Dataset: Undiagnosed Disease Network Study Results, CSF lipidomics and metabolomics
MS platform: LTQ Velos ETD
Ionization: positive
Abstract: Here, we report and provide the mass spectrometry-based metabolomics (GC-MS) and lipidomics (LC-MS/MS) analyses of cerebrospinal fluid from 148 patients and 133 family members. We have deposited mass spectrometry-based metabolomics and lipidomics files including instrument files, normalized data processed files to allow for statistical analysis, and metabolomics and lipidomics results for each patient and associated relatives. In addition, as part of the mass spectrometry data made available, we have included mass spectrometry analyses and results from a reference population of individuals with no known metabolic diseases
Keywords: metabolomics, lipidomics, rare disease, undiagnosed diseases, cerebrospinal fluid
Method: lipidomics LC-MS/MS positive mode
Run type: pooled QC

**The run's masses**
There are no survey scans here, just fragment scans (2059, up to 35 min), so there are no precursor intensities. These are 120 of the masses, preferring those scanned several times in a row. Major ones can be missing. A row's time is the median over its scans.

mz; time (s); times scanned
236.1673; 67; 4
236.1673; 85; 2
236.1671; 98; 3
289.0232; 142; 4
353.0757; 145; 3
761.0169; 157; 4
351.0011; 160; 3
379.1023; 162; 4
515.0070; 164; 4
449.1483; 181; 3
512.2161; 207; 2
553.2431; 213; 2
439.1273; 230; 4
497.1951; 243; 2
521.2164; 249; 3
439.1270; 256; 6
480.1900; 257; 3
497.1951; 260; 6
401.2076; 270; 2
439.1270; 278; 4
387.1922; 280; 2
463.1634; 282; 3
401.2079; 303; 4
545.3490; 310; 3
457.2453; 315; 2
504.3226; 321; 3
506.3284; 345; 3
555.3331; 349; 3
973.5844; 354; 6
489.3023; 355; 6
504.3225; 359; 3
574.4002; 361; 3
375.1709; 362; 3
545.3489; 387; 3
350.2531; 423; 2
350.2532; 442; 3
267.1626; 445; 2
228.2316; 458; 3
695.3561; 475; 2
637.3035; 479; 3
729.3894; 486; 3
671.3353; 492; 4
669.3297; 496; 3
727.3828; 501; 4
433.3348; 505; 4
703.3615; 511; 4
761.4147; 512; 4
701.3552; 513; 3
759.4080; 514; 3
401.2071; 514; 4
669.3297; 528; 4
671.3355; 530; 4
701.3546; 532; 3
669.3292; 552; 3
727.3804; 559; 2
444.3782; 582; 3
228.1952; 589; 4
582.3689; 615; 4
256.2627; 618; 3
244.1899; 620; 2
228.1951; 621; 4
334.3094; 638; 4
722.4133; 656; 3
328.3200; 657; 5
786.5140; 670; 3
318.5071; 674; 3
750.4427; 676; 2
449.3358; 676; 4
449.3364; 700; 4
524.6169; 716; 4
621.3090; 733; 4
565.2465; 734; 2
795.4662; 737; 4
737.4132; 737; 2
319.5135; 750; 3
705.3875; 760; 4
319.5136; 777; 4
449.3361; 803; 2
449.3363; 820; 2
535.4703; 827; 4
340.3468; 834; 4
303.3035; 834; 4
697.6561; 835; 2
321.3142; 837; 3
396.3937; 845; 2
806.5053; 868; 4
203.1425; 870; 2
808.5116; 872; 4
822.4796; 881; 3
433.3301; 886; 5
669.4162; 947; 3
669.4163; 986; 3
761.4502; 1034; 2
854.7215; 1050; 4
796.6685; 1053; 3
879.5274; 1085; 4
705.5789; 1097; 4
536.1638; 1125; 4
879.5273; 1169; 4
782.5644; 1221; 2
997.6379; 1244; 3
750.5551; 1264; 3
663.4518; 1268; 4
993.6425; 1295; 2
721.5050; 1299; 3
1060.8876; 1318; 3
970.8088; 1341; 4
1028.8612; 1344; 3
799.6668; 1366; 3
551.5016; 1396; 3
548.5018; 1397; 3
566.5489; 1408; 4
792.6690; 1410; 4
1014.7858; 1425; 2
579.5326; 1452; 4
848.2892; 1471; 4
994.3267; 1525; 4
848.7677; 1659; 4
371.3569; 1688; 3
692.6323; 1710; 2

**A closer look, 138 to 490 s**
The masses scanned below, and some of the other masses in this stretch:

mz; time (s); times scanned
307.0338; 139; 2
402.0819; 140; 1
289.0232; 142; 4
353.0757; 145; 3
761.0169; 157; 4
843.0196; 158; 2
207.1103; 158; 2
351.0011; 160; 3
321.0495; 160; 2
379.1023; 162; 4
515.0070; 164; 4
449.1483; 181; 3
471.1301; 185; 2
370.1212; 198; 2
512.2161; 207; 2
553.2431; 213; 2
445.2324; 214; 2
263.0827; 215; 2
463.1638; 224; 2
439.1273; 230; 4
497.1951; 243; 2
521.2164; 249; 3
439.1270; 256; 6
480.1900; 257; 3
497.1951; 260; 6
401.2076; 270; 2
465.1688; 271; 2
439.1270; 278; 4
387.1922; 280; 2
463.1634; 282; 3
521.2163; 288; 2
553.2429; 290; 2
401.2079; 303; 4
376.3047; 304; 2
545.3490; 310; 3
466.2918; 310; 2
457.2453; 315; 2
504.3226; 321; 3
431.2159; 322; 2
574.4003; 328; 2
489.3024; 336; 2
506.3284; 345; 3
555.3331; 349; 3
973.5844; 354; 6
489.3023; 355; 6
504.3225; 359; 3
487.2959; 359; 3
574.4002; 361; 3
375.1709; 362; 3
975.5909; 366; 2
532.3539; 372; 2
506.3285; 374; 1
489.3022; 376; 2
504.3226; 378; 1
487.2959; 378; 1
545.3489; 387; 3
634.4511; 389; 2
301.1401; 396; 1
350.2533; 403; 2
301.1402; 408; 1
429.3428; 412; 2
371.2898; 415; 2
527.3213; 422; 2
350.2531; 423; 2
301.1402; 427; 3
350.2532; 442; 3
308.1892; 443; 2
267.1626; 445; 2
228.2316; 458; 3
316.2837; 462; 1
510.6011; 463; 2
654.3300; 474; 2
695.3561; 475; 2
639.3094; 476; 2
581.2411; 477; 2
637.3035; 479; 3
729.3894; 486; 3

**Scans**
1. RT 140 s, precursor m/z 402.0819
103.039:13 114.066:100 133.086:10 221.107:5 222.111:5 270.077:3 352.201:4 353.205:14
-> Small ions: 133.086 C6H13O3+, 114.066 C4H8N3O+, 103.039 C4H7O3+. Formula: undetermined. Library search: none.

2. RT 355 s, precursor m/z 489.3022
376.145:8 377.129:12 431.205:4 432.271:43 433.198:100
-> Best ion formula, uncertain: C29H44O4P+. What was isolated is the M+2 isotope of that ion.

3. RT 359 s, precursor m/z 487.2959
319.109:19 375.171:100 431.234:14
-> [M+H]+ of C29H43O4P; best candidate, uncertain: CC(C)(C)c1cc2c(c(C(C)(C)C)c1)OP(=O)(O)Oc1c(cc(C(C)(C)C)cc1C(C)(C)C)C2. Likely class: Organic phosphoric acids and derivatives.
Peak formulas, by exact mass:
  m/z 319.109 C17H20O4P+
  m/z 375.171 C21H28O4P+
  m/z 431.234 C25H36O4P+ (loss of C4H8)
Possible structures for C29H43O4P [M+H]+ (probability):
  CC(C)(C)c1cc2c(c(C(C)(C)C)c1)OP(=O)(O)Oc1c(cc(C(C)(C)C)cc1C(C)(C)C)C2, p=0.54
  CC(C)(C)c1ccc2c(C(C)(C)C)c1Cc1c(C(C)(C)C)ccc(c1C(C)(C)C)OP(=O)(O)O2, p=0.04
  COP1(=O)Oc2c(cc(C(C)(C)C)cc2C(C)(C)C)-c2cc(C(C)(C)C)cc(C(C)(C)C)c2O1, p=0.04
  CC(C)(C)c1cc2c(c(C(C)(C)C)c1)Cc1c(cc(C(C)(C)C)cc1C(C)(C)C)OP(=O)(O)O2, p=0.04
  something else, p=0.34

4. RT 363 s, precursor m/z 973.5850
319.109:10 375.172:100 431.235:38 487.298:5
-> Best ion formula, uncertain: C58H87O8P2+.
Peak formulas, by exact mass:
  m/z 319.109 C17H20O4P+
  m/z 375.172 C21H28O4P+
  m/z 431.235 C25H36O4P+

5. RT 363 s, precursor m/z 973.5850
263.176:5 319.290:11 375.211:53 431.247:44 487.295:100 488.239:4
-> Best ion formula, uncertain: C58H87O8P2+. This scan alone may not settle the call.
Peak formulas, by exact mass:
  m/z 263.176 C13H28O3P+
  m/z 375.211 C29H27+
  m/z 431.247 C22H41O4P2+

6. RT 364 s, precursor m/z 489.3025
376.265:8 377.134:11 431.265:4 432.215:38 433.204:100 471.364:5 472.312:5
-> Best ion formula, uncertain: C29H44O4P+. What was isolated is the M+2 isotope of that ion.

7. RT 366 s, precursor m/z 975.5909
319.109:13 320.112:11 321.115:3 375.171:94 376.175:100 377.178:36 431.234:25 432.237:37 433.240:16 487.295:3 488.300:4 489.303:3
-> Best ion formula, uncertain: C58H87O8P2+. What was isolated is the M+2 isotope of that ion.

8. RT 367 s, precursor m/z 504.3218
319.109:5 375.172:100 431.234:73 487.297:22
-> Best ion formula, uncertain: C29H47NO4P+.
Peak formulas, by exact mass:
  m/z 319.109 C17H20O4P+
  m/z 375.172 C21H28O4P+
  m/z 431.234 C25H36O4P+ (loss of C4H11N)
  m/z 487.297 C29H44O4P+ (loss of NH3)
Possible structures for C29H43O4P [M+NH4]+ (probability):
  CC(C)(C)c1cc2c(c(C(C)(C)C)c1)OP(=O)(O)Oc1c(cc(C(C)(C)C)cc1C(C)(C)C)C2, p=0.47
  something else, p=0.53

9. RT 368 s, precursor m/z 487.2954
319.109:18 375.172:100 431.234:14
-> [M+H]+ of C29H43O4P; best candidate, uncertain: CC(C)(C)c1cc2c(c(C(C)(C)C)c1)OP(=O)(O)Oc1c(cc(C(C)(C)C)cc1C(C)(C)C)C2.
Peak formulas, by exact mass:
  m/z 319.109 C17H20O4P+
  m/z 375.172 C21H28O4P+
  m/z 431.234 C25H36O4P+ (loss of C4H8)
Possible structures for C29H43O4P [M+H]+ (probability):
  CC(C)(C)c1cc2c(c(C(C)(C)C)c1)OP(=O)(O)Oc1c(cc(C(C)(C)C)cc1C(C)(C)C)C2, p=0.54
  CC(C)(C)c1ccc2c(C(C)(C)C)c1Cc1c(C(C)(C)C)ccc(c1C(C)(C)C)OP(=O)(O)O2, p=0.04
  COP1(=O)Oc2c(cc(C(C)(C)C)cc2C(C)(C)C)-c2cc(C(C)(C)C)cc(C(C)(C)C)c2O1, p=0.04
  CC(C)(C)c1cc2c(c(C(C)(C)C)c1)Cc1c(cc(C(C)(C)C)cc1C(C)(C)C)OP(=O)(O)O2, p=0.04
  something else, p=0.34

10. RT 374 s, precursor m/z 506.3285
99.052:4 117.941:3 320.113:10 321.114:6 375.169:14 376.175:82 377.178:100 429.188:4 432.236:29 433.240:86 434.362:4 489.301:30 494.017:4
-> Best ion formula, uncertain: C29H47NO4P+. What was isolated is the M+2 isotope of that ion.

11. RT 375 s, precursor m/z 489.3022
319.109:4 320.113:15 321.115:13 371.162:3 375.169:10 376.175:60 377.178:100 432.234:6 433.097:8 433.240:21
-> Best ion formula, uncertain: C29H44O4P+. What was isolated is the M+2 isotope of that ion.

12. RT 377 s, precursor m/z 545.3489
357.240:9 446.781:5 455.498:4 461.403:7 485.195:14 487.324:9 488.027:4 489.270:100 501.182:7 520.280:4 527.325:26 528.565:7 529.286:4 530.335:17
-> Best ion formula, uncertain: C31H50N2O4P+. Another ion of the same compound would help confirm this. Much of the strong signal is not assigned to this ion.

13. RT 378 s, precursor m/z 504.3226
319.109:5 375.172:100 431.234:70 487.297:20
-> Best ion formula, uncertain: C29H47NO4P+.
Peak formulas, by exact mass:
  m/z 319.109 C17H20O4P+
  m/z 375.172 C21H28O4P+
  m/z 431.234 C25H36O4P+ (loss of C4H11N)
  m/z 487.297 C29H44O4P+ (loss of NH3)
Possible structures for C29H43O4P [M+NH4]+ (probability):
  CC(C)(C)c1cc2c(c(C(C)(C)C)c1)OP(=O)(O)Oc1c(cc(C(C)(C)C)cc1C(C)(C)C)C2, p=0.47
  something else, p=0.53

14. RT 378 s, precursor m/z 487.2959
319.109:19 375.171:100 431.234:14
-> [M+H]+ of C29H43O4P; best candidate, uncertain: CC(C)(C)c1cc2c(c(C(C)(C)C)c1)OP(=O)(O)Oc1c(cc(C(C)(C)C)cc1C(C)(C)C)C2.
Peak formulas, by exact mass:
  m/z 319.109 C17H20O4P+
  m/z 375.171 C21H28O4P+
  m/z 431.234 C25H36O4P+ (loss of C4H8)
Possible structures for C29H43O4P [M+H]+ (probability):
  CC(C)(C)c1cc2c(c(C(C)(C)C)c1)OP(=O)(O)Oc1c(cc(C(C)(C)C)cc1C(C)(C)C)C2, p=0.54
  CC(C)(C)c1ccc2c(C(C)(C)C)c1Cc1c(C(C)(C)C)ccc(c1C(C)(C)C)OP(=O)(O)O2, p=0.04
  COP1(=O)Oc2c(cc(C(C)(C)C)cc2C(C)(C)C)-c2cc(C(C)(C)C)cc(C(C)(C)C)c2O1, p=0.04
  CC(C)(C)c1cc2c(c(C(C)(C)C)c1)Cc1c(cc(C(C)(C)C)cc1C(C)(C)C)OP(=O)(O)O2, p=0.04
  something else, p=0.34

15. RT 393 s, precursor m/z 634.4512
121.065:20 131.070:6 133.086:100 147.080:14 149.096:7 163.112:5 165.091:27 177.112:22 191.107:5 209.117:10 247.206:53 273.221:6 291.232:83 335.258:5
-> [M+NH4]+ of C33H60O10; best candidate, uncertain: Nonoxynol-9, CCCCCCCCCc1ccc(OCCOCCOCCOCCOCCOCCOCCOCCOCCO)cc1.
Peak formulas, by exact mass:
  m/z 121.065 C8H9O+
  m/z 131.070 C6H11O3+
  m/z 133.086 C6H13O3+
  m/z 147.080 C10H11O+
  m/z 149.096 C10H13O+
  m/z 163.112 C11H15O+
  m/z 165.091 C10H13O2+
  m/z 177.112 C8H17O4+
  m/z 191.107 C12H15O2+
  m/z 209.117 C12H17O3+
  m/z 247.206 C17H27O+
  m/z 273.221 C19H29O+
  m/z 291.232 C19H31O2+
  m/z 335.258 C21H35O3+
Possible structures for C33H60O10 [M+NH4]+ (probability):
  Nonoxynol-9, CCCCCCCCCc1ccc(OCCOCCOCCOCCOCCOCCOCCOCCOCCO)cc1, p=0.52
  CCC(C)CCC(CC)c1ccc(OCCOCCOCCOCCOCCOCCOCCOCCOCCO)cc1, p=0.07
  CCC(C)CC(C)(CC)c1ccc(OCCOCCOCCOCCOCCOCCOCCOCCOCCO)cc1, p=0.06
  CCCCCCC(C)(C)c1ccc(OCCOCCOCCOCCOCCOCCOCCOCCOCCO)cc1, p=0.05
  something else, p=0.30

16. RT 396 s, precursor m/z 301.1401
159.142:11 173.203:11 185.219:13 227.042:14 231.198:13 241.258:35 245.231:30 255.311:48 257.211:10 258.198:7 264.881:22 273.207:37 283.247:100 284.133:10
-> Best ion formula, uncertain: C16H22NaO4+. Another ion of the same compound would help confirm this.

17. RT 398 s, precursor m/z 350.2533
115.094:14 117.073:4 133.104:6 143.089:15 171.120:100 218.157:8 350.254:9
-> Tentative formulas, best first: C18H40NOS2+ 0.10. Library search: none.

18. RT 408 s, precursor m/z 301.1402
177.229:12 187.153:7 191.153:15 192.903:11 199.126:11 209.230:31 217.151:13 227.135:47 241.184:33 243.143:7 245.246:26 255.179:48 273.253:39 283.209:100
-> Composition C16H22NaO4+; not identified further. Another ion of the same compound would help confirm this.

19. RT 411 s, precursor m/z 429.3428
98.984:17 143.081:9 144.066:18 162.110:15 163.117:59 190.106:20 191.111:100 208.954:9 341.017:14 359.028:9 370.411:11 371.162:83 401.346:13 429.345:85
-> Small ions: 144.066 C6H10NO3+, 143.081 C6H11N2O2+. Formula: undetermined. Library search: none.

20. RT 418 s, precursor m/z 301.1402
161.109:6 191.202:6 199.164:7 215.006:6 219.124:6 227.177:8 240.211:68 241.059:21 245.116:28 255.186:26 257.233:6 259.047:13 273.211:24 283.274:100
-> Best ion formula, uncertain: C16H22NaO4+.

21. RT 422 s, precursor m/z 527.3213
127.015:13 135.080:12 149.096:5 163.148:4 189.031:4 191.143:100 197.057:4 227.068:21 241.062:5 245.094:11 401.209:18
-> Small ions: 149.096 C10H13O+, 135.080 C9H11O+. Formula: undetermined. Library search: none.

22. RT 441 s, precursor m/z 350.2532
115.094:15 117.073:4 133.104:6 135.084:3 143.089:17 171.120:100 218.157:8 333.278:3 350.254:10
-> Tentative formulas, best first: C18H40NOS2+ 0.11. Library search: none.

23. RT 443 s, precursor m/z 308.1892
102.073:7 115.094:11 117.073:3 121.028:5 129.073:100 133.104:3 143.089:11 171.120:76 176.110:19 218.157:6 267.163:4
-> Formula: undetermined. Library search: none.

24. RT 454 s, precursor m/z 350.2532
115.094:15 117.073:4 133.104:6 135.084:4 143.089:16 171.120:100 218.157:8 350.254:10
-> Tentative formulas, best first: C18H40NOS2+ 0.17. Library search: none.

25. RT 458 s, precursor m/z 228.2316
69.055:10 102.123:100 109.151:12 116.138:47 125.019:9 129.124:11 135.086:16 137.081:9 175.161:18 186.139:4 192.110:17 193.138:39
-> Best ion formula, uncertain: C14H30NO+. This scan alone may not settle the call. Much of the strong signal is not assigned to this ion.

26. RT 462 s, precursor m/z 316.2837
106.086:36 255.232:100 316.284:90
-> Likely formula C18H37NO3 ([M+H]+, ion C18H38NO3+).
Peak formulas, by exact mass:
  m/z 106.086 C4H12NO2+
  m/z 255.232 C16H31O2+ (loss of C2H7NO)
  m/z 316.284 precursor

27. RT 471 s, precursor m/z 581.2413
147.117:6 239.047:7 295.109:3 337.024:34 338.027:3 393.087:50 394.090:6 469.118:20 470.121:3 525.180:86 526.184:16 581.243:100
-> Losses from the precursor: C4H8 to 525.180. Small ions: 147.117 C11H15+. Tentative formulas, best first: C30H37N4O6S+ 0.08. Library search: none.

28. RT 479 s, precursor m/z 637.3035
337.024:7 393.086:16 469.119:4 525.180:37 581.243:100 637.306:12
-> Best ion formula, uncertain: C33H51O8P2+. Another ion of the same compound would help confirm this.
Peak formulas, by exact mass:
  m/z 337.024 C11H15O8P2+
  m/z 393.086 C15H23O8P2+
  m/z 525.180 C25H35O8P2+
  m/z 581.243 C29H43O8P2+ (loss of C4H8)
  m/z 637.306 precursor

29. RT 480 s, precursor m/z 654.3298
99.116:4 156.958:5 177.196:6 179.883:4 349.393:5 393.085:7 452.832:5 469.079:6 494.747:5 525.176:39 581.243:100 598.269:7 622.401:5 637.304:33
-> Likely formula C33H50O8P2 ([M+NH4]+, ion C33H54NO8P2+). This scan alone may not settle the call.
Peak formulas, by exact mass:
  m/z 99.116 C7H15+
  m/z 393.085 C15H23O8P2+
  m/z 581.243 C29H43O8P2+ (loss of C4H11N)
  m/z 598.269 C29H46NO8P2+ (loss of C4H8)
  m/z 637.304 C33H51O8P2+ (loss of NH3)
Possible structures for C33H50O8P2 [M+NH4]+ (probability):
  CC(C)(C)c1ccc(OP2(=O)OCC3(CO2)COP(=O)(Oc2ccc(C(C)(C)C)cc2C(C)(C)C)OC3)c(C(C)(C)C)c1, p=0.28
  something else, p=0.72

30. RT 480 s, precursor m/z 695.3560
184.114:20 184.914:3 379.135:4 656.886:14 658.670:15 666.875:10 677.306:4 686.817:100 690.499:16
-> Best ion formula, uncertain: C35H57N2O8P2+. Another ion of the same compound would help confirm this. Much of the strong signal is not assigned to this ion.

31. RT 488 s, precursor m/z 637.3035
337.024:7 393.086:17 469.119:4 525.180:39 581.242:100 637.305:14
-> Comes out with scan 29, and together they fit one molecule, C33H50O8P2, as [M+NH4]+ there and [M+H]+ here. So this ion is probably C33H51O8P2+.
Peak formulas, by exact mass:
  m/z 337.024 C11H15O8P2+
  m/z 393.086 C15H23O8P2+
  m/z 525.180 C25H35O8P2+
  m/z 581.242 C29H43O8P2+ (loss of C4H8)
  m/z 637.305 precursor

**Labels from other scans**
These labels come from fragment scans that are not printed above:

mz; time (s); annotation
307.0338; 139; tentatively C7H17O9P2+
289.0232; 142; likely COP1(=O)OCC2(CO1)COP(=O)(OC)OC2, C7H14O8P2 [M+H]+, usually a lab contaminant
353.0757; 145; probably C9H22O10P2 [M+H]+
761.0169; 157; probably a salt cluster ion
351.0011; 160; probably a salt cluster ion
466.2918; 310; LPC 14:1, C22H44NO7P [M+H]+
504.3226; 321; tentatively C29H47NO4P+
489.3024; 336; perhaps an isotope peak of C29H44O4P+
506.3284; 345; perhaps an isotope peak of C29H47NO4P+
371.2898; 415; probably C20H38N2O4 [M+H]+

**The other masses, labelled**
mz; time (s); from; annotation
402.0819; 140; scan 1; no label
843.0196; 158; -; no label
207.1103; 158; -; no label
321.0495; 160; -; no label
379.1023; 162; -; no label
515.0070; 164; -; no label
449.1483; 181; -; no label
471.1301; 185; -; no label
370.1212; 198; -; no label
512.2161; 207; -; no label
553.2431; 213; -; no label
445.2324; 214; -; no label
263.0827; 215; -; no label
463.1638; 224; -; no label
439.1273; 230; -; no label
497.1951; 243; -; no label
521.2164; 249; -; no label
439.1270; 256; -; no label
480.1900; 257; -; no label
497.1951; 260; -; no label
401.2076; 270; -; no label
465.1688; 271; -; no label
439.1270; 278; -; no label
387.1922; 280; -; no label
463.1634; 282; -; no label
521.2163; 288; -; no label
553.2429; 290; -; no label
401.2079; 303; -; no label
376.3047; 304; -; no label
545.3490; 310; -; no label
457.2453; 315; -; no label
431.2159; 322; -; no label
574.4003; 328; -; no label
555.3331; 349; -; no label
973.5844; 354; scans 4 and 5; tentatively C58H87O8P2+
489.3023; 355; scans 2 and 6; perhaps an isotope peak of C29H44O4P+
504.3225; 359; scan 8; tentatively C29H47NO4P+
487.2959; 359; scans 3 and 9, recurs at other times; tentatively CC(C)(C)c1cc2c(c(C(C)(C)C)c1)OP(=O)(O)Oc1c(cc(C(C)(C)C)cc1C(C)(C)C)C2, C29H43O4P [M+H]+, usually a lab contaminant (perhaps background, or a peak's tail)
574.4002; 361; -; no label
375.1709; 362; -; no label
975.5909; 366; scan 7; perhaps an isotope peak of C58H87O8P2+
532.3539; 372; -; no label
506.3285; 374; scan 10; perhaps an isotope peak of C29H47NO4P+
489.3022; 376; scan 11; perhaps an isotope peak of C29H44O4P+
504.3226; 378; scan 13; tentatively C29H47NO4P+
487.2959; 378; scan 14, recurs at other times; tentatively CC(C)(C)c1cc2c(c(C(C)(C)C)c1)OP(=O)(O)Oc1c(cc(C(C)(C)C)cc1C(C)(C)C)C2, C29H43O4P [M+H]+, usually a lab contaminant (perhaps background, or a peak's tail)
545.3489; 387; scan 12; tentatively C31H50N2O4P+ (the spectrum may be mixed)
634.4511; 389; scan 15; tentatively Nonoxynol-9, C33H60O10 [M+NH4]+, usually a lab contaminant
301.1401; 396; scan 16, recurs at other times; tentatively C16H22NaO4+ (perhaps background, or a peak's tail)
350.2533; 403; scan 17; no label
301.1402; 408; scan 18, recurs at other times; probably C16H22NaO4+ (perhaps background, or a peak's tail)
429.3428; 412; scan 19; no label
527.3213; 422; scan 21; no label
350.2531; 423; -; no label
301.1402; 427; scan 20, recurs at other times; tentatively C16H22NaO4+ (perhaps background, or a peak's tail)
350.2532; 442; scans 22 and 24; no label
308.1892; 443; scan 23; no label
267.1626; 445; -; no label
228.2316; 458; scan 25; tentatively C14H30NO+ (the spectrum may be mixed)
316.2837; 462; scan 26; probably C18H37NO3 [M+H]+
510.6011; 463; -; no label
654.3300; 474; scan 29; probably C33H50O8P2 [M+NH4]+
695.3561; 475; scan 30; tentatively C35H57N2O8P2+ (the spectrum may be mixed)
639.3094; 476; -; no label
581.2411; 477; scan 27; no label
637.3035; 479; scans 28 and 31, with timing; probably [M+H]+ of the molecule that gives 654.3300 (C33H50O8P2)
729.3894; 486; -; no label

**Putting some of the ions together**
- At 474 s, 2 masses probably come from one molecule, C33H50O8P2: 654.3300 [M+NH4]+ and 637.3035 [M+H]+.